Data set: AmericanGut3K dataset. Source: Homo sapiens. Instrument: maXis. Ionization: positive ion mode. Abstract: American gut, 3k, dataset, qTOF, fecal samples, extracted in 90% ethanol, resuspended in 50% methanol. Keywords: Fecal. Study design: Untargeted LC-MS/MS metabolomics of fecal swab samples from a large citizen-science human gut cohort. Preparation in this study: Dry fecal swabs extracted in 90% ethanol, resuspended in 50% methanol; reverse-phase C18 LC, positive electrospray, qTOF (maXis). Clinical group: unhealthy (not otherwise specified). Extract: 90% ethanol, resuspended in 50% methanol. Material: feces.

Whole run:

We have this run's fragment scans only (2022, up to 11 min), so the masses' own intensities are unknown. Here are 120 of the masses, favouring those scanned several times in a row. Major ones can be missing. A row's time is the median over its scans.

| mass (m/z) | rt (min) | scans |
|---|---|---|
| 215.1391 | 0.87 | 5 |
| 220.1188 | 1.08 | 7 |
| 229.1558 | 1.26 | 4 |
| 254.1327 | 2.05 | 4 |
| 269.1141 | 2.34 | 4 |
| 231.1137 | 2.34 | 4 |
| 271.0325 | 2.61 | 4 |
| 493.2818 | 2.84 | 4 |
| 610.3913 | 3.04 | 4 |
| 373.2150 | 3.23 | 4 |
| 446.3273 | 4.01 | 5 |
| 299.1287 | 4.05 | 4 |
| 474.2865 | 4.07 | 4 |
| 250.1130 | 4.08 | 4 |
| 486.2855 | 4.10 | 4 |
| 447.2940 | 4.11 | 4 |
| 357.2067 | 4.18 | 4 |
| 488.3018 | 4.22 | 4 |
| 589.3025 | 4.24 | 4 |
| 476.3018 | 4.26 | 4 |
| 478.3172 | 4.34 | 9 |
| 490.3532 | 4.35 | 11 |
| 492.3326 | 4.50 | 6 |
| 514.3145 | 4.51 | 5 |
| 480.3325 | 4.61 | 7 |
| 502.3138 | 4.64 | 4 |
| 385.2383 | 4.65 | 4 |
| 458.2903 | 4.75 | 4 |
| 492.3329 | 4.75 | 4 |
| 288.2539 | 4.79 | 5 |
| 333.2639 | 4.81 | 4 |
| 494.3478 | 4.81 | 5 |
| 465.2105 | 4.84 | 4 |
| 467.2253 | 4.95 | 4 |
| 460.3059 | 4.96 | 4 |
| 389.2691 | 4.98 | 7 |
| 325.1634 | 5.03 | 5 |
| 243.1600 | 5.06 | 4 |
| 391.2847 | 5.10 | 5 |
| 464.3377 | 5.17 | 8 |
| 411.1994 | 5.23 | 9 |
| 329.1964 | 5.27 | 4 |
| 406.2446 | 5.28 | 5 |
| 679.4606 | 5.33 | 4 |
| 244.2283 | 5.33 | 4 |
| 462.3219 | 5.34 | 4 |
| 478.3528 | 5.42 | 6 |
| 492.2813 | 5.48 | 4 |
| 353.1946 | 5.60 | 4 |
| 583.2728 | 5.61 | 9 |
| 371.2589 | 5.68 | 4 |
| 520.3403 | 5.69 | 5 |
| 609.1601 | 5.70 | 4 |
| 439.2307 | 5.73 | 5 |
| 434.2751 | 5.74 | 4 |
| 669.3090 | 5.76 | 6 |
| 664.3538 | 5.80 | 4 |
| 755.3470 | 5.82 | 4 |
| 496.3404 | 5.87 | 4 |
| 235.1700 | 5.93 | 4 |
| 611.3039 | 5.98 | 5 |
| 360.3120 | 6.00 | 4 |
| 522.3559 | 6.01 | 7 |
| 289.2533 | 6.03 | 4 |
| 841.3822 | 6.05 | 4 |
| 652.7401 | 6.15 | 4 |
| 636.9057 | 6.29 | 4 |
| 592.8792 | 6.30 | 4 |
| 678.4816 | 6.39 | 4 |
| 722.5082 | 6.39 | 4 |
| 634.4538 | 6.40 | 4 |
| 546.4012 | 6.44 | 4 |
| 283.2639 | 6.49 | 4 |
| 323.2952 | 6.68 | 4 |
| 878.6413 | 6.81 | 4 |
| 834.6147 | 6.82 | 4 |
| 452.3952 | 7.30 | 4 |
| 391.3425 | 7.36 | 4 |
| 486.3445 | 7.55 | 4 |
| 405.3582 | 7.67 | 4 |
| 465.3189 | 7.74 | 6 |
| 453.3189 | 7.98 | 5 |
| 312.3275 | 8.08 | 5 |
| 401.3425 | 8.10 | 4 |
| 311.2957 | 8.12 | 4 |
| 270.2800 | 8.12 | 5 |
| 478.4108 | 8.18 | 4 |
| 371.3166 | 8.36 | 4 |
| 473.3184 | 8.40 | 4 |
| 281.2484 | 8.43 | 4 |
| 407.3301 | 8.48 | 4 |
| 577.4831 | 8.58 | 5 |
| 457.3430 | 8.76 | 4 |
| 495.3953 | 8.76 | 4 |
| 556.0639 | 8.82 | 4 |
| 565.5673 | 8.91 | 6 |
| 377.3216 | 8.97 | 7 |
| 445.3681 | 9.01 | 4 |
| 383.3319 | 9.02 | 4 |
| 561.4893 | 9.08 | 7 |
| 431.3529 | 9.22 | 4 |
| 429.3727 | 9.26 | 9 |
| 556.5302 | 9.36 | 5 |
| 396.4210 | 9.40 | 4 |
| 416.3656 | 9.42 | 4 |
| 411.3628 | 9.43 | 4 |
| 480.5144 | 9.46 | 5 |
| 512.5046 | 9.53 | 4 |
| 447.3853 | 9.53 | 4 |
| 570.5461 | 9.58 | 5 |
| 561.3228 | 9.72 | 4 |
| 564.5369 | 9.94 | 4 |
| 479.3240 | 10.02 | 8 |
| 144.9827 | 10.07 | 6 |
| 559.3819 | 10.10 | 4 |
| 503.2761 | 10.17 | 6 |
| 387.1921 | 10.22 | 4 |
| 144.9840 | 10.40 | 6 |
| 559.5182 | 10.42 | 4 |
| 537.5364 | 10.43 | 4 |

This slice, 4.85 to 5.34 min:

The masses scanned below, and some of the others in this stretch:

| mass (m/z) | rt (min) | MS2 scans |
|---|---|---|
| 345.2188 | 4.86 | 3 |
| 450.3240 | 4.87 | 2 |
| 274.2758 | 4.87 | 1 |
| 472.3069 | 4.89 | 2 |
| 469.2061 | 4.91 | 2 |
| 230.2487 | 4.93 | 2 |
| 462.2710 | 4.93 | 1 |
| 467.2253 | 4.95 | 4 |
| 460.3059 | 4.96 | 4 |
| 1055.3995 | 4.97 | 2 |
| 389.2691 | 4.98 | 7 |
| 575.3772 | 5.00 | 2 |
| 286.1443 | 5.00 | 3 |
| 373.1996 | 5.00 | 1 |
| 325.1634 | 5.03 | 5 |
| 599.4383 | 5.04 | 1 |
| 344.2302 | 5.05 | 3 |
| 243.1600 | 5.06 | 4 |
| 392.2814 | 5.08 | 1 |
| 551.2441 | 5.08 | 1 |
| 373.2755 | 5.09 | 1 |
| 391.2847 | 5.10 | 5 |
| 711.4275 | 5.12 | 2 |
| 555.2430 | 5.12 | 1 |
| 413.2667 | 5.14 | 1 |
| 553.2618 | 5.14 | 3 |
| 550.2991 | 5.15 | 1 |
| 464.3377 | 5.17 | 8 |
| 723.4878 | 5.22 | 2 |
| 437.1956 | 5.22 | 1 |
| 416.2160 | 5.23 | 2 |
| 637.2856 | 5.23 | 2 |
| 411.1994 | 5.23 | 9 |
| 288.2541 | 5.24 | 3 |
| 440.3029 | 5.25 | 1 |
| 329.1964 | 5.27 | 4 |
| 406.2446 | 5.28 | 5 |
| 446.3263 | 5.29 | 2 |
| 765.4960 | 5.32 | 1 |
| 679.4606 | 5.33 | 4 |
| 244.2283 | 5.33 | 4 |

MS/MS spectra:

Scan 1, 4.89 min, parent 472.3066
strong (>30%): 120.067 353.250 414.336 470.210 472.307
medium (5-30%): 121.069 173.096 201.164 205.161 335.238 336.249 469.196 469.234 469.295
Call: Best ion formula, uncertain: C28H42NO5+.

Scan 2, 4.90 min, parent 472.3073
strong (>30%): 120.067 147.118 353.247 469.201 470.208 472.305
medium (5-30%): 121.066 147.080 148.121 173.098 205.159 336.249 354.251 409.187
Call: Best ion formula, uncertain: C28H42NO5+. A better scan would help confirm this.

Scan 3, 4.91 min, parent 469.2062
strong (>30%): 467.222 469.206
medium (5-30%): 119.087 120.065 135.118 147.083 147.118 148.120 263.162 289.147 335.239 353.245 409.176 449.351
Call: Best ion formula, uncertain: C21H34NaO10+. A better scan would help confirm this.

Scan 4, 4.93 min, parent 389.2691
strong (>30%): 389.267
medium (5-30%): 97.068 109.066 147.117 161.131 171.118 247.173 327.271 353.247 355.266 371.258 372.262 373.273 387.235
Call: Small ions: 171.118 C13H15+.

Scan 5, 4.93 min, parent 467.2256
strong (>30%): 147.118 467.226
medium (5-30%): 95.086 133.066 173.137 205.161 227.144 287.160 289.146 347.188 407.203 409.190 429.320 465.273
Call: Best ion formula, uncertain: C22H36NaO9+. A better scan would help confirm this.
Peak formulas, by exact mass: 467.226 = precursor; 347.188 = C20H27O5+; 227.144 = C16H19O+; 205.161 = C14H21O+; 147.118 = C11H15+; 133.066 = C9H9O+; 95.086 = C7H11+

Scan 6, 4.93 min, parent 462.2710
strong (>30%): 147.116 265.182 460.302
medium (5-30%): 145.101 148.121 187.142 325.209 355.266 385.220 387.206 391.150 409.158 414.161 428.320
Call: Best ion formula, uncertain: C22H40NO9+. A better scan would help confirm this.

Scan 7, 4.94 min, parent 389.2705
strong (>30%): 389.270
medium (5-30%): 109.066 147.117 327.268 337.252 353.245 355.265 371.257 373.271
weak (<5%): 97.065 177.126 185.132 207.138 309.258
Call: Ion formula C24H37O4+; adduct and structure open. A better scan would help confirm this.

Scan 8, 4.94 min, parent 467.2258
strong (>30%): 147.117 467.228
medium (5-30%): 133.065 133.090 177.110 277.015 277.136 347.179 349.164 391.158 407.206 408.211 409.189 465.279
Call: Best ion formula, uncertain: C22H36NaO9+. A better scan would help confirm this.

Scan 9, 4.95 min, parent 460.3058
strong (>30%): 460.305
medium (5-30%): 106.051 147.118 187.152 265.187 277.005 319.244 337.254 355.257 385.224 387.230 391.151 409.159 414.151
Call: Best ion formula, uncertain: C27H42NO5+.

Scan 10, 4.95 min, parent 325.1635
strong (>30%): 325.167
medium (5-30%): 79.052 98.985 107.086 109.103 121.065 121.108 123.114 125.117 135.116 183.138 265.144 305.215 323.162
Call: Losses from the precursor: C2H4O2 to 265.144. Small ions: 107.086 C8H11+.

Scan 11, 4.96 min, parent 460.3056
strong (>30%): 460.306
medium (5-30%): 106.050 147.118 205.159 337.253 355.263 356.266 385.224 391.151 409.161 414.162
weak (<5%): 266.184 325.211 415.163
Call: Ion formula C27H42NO5+; adduct and structure open. Likely class: Steroids and steroid derivatives.
Peak formulas, by exact mass: 460.306 = precursor; 355.263 = C24H35O2+ loss of C3H7NO3; 337.253 = C24H33O+ loss of C3H9NO4; 205.159 = C14H21O+; 147.118 = C11H15+; 106.050 = C3H8NO3+

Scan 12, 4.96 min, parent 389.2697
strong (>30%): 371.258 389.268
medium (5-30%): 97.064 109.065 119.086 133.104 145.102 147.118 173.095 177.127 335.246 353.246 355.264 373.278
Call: Ion formula C24H37O4+; adduct and structure open.

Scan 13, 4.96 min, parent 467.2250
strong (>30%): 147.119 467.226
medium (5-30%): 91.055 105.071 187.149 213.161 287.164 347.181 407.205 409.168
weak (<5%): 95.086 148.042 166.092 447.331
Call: Best ion formula, uncertain: C22H36NaO9+. A better scan would help confirm this.

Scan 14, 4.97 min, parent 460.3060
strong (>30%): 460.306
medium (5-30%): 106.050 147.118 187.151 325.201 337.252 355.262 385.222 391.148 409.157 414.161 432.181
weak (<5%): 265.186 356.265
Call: Best ion formula, uncertain: C27H42NO5+. A better scan would help confirm this.

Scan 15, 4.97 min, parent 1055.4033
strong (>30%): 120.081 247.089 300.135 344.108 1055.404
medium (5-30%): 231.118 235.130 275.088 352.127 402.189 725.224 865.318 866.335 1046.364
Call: Small ions: 120.081 C8H10N+.

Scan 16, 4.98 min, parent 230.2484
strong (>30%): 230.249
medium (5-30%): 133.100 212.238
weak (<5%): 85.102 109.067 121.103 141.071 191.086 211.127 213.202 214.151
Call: Best ion formula, uncertain: C14H32NO+.

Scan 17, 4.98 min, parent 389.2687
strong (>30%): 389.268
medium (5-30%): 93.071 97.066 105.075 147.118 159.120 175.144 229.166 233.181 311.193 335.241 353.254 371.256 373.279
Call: Ion formula C24H37O4+; adduct and structure open.

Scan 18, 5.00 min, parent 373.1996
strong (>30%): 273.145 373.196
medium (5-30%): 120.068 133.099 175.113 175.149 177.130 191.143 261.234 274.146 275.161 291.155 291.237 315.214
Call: Best ion formula, uncertain: C20H30NaO5+. A better scan would help confirm this.

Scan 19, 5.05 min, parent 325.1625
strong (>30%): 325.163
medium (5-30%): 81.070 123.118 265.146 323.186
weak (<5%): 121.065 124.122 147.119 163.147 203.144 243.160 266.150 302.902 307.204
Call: C15H26NaO6+; most likely C15H26O6 as [M+Na]+. No structure assigned.
Ranked candidates for C15H26O6 [M+Na]+: 0.08 2,2-bis(acetyloxymethyl)heptyl acetate, CCCCCC(COC(C)=O)(COC(C)=O)COC(C)=O; 0.08 (3,6-diacetyloxy-2,4-dimethylheptyl) acetate, CC(=O)OCC(C)C(OC(C)=O)C(C)CC(C)OC(C)=O; 0.84 not listed
Peak formulas, by exact mass: 325.163 = precursor; 265.146 = C15H21O4+; 243.160 = C13H23O4+ loss of C2H3NaO2; 203.144 = C14H19O+; 123.118 = C9H15+; 121.065 = C8H9O+; 81.070 = C6H9+

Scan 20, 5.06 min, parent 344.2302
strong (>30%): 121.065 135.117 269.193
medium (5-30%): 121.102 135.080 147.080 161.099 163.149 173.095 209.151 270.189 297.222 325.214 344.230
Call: Small ions: 163.149 C12H19+, 135.117 C10H15+, 121.102 C9H13+.

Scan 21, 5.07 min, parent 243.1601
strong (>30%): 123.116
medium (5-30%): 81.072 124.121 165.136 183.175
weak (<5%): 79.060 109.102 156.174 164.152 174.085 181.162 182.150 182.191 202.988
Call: C13H23O4+; most likely C13H22O4 as [M+H]+. No structure assigned. A better scan would help confirm this.
Peak formulas, by exact mass: 123.116 = C9H15+ loss of C4H8O4

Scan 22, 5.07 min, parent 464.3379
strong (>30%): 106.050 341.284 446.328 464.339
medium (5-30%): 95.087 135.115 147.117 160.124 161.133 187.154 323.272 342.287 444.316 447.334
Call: [M+H]+ of C27H45NO5; best candidate, uncertain: serinolithocholic acid, CC(CCC(=O)NC(CO)C(=O)O)C1CCC2C3CCC4CC(O)CCC4(C)C3CCC12C.
Ranked candidates for C27H45NO5 [M+H]+: 0.62 serinolithocholic acid, CC(CCC(=O)NC(CO)C(=O)O)C1CCC2C3CCC4CC(O)CCC4(C)C3CCC12C; 0.38 not listed
Peak formulas, by exact mass: 464.339 = precursor; 447.334 = C27H45NO4+•; 446.328 = C27H44NO4+ loss of H2O; 341.284 = C24H37O+ loss of C3H9NO4; 161.133 = C12H17+; 147.117 = C11H15+; 106.050 = C3H8NO3+

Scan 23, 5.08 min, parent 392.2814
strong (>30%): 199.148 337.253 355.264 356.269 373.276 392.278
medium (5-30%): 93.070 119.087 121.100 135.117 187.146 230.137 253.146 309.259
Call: Small ions: 135.117 C10H15+, 119.087 C9H11+, 93.070 C7H9+.

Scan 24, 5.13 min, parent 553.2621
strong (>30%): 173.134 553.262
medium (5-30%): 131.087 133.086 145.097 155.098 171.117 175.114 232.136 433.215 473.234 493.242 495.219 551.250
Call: Best ion formula, uncertain: C26H42NaO11+.

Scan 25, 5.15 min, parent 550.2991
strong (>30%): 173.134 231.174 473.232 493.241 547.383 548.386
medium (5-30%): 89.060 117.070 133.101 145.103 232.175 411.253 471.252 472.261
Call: Small ions: 173.134 C13H17+, 117.070 C9H9+, 89.060 C4H9O2+.

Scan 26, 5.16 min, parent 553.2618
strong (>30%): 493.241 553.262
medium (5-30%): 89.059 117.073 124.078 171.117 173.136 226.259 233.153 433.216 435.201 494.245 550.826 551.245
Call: Best ion formula, uncertain: C26H42NaO11+. A better scan would help confirm this.

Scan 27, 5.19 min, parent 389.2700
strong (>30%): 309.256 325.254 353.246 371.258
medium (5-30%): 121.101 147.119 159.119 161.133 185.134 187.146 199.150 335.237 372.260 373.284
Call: Ion formula C24H37O4+; adduct and structure open. A better scan would help confirm this.
Ranked candidates for C24H36O4 [M+H]+: 0.22 3,12-Diketocholanic acid, CC(CCC(=O)O)C1CCC2C3CCC4CC(=O)CCC4(C)C3CC(=O)C12C; 0.09 9(11),(5beta)-Cholenic acid-3alpha-ol-12-one, CC(CCC(=O)O)C1CCC2C3CCC4CC(O)CCC4(C)C3=CC(=O)C12C; 0.07 3beta-Hydroxy-7-oxochol-5-en-24-oic Acid, CC(CCC(=O)O)C1CCC2C3C(=O)C=C4CC(O)CCC4(C)C3CCC12C; 0.05 3,11-Dioxo-5beta-cholan-24-oic Acid, CC(CCC(=O)O)C1CCC2C3CCC4CC(=O)CCC4(C)C3C(=O)CC12C; 0.03 3,7-Diketocholanic acid, CC(CCC(=O)O)C1CCC2C3C(=O)CC4CC(=O)CCC4(C)C3CCC12C; 0.54 not listed
Peak formulas, by exact mass: 371.258 = C24H35O3+ loss of H2O; 335.237 = C24H31O+ loss of 3 H2O; 325.254 = C23H33O+ loss of CH2O2 + H2O; 199.150 = C15H19+ loss of C9H18O4; 185.134 = C14H17+; 161.133 = C12H17+; 121.101 = C9H13+

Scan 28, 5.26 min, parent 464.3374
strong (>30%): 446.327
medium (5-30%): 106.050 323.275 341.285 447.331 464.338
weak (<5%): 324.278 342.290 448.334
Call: [M+H]+ of C27H45NO5; best candidate, uncertain: serinolithocholic acid, CC(CCC(=O)NC(CO)C(=O)O)C1CCC2C3CCC4CC(O)CCC4(C)C3CCC12C.
Ranked candidates for C27H45NO5 [M+H]+: 0.64 serinolithocholic acid, CC(CCC(=O)NC(CO)C(=O)O)C1CCC2C3CCC4CC(O)CCC4(C)C3CCC12C; 0.36 not listed
Peak formulas, by exact mass: 464.338 = precursor; 446.327 = C27H44NO4+ loss of H2O; 341.285 = C24H37O+ loss of C3H9NO4; 323.275 = C24H35+; 106.050 = C3H8NO3+

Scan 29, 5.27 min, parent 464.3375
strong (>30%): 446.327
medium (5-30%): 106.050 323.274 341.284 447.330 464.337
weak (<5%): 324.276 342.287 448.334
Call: [M+H]+ of C27H45NO5; best candidate, uncertain: serinolithocholic acid, CC(CCC(=O)NC(CO)C(=O)O)C1CCC2C3CCC4CC(O)CCC4(C)C3CCC12C. Likely class: Steroids and steroid derivatives.
Ranked candidates for C27H45NO5 [M+H]+: 0.64 serinolithocholic acid, CC(CCC(=O)NC(CO)C(=O)O)C1CCC2C3CCC4CC(O)CCC4(C)C3CCC12C; 0.36 not listed
Peak formulas, by exact mass: 464.337 = precursor; 446.327 = C27H44NO4+ loss of H2O; 341.284 = C24H37O+ loss of C3H9NO4; 323.274 = C24H35+; 106.050 = C3H8NO3+

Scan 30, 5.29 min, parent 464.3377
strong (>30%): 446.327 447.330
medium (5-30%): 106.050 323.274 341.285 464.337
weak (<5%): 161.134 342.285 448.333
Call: [M+H]+ of C27H45NO5; best candidate, uncertain: serinolithocholic acid, CC(CCC(=O)NC(CO)C(=O)O)C1CCC2C3CCC4CC(O)CCC4(C)C3CCC12C.
Ranked candidates for C27H45NO5 [M+H]+: 0.64 serinolithocholic acid, CC(CCC(=O)NC(CO)C(=O)O)C1CCC2C3CCC4CC(O)CCC4(C)C3CCC12C; 0.36 not listed
Peak formulas, by exact mass: 464.337 = precursor; 446.327 = C27H44NO4+ loss of H2O; 341.285 = C24H37O+ loss of C3H9NO4; 323.274 = C24H35+; 106.050 = C3H8NO3+

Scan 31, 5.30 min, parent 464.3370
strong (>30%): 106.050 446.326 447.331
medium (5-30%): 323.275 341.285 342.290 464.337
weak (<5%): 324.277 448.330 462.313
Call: [M+H]+ of C27H45NO5; best candidate, uncertain: serinolithocholic acid, CC(CCC(=O)NC(CO)C(=O)O)C1CCC2C3CCC4CC(O)CCC4(C)C3CCC12C.
Ranked candidates for C27H45NO5 [M+H]+: 0.64 serinolithocholic acid, CC(CCC(=O)NC(CO)C(=O)O)C1CCC2C3CCC4CC(O)CCC4(C)C3CCC12C; 0.36 not listed
Peak formulas, by exact mass: 464.337 = precursor; 446.326 = C27H44NO4+ loss of H2O; 341.285 = C24H37O+ loss of C3H9NO4; 323.275 = C24H35+; 106.050 = C3H8NO3+

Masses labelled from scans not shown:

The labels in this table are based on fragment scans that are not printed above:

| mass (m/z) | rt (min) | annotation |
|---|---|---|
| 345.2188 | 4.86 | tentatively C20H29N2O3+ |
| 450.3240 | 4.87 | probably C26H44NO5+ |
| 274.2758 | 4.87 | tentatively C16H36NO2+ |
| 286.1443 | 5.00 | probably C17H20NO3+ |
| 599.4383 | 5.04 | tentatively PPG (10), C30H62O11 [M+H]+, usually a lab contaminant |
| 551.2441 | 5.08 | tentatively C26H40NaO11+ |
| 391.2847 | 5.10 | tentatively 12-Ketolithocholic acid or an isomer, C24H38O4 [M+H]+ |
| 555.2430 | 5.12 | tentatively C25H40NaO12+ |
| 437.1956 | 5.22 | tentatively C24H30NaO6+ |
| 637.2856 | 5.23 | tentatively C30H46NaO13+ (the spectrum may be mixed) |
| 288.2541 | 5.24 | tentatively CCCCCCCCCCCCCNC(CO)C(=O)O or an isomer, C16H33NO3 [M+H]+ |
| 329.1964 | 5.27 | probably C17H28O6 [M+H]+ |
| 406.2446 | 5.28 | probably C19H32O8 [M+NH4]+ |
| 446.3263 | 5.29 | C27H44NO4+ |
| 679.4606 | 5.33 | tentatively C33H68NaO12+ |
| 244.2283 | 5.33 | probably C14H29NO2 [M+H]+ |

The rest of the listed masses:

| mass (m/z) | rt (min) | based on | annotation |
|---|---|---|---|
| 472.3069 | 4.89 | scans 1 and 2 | tentatively C28H42NO5+ |
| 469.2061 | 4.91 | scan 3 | tentatively C21H34NaO10+ |
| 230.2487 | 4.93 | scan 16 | tentatively C14H32NO+ |
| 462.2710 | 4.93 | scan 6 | tentatively C22H40NO9+ |
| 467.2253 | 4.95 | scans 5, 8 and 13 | tentatively C22H36NaO9+ |
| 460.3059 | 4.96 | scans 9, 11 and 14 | tentatively C27H42NO5+ |
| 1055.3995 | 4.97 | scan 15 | unknown |
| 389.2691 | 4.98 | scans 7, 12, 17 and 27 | probably C24H37O4+ |
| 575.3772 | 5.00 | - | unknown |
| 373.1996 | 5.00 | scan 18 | tentatively C20H30NaO5+ |
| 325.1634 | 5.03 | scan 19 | probably C15H26O6 [M+Na]+ |
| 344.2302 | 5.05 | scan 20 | unknown |
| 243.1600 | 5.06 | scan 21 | probably C13H22O4 [M+H]+ |
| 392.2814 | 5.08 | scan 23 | unknown |
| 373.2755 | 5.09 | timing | probably [M+H-H2O]+ of the molecule that gives 391.2847 (tentatively 12-Ketolithocholic acid or an isomer) |
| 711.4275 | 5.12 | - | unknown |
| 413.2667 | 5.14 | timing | probably [M+Na]+ of the molecule that gives 391.2847 (tentatively 12-Ketolithocholic acid or an isomer) |
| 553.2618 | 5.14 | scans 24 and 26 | tentatively C26H42NaO11+ |
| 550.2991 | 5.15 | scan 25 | unknown |
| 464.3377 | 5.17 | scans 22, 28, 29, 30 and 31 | tentatively serinolithocholic acid, C27H45NO5 [M+H]+ |
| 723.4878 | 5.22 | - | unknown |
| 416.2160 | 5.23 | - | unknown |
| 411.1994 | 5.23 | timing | probably [M+Na]+ of the molecule that gives 406.2446 (C19H32O8) |
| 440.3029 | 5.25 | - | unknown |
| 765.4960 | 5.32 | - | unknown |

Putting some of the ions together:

- At 5.10 min, 3 masses probably come from one molecule, tentatively 12-Ketolithocholic acid or an isomer (C24H38O4): 391.2847 [M+H]+, 413.2667 [M+Na]+ and 373.2755 [M+H-H2O]+.
- At 5.28 min, 2 masses probably come from one molecule, C19H32O8: 406.2446 [M+NH4]+ and 411.1994 [M+Na]+.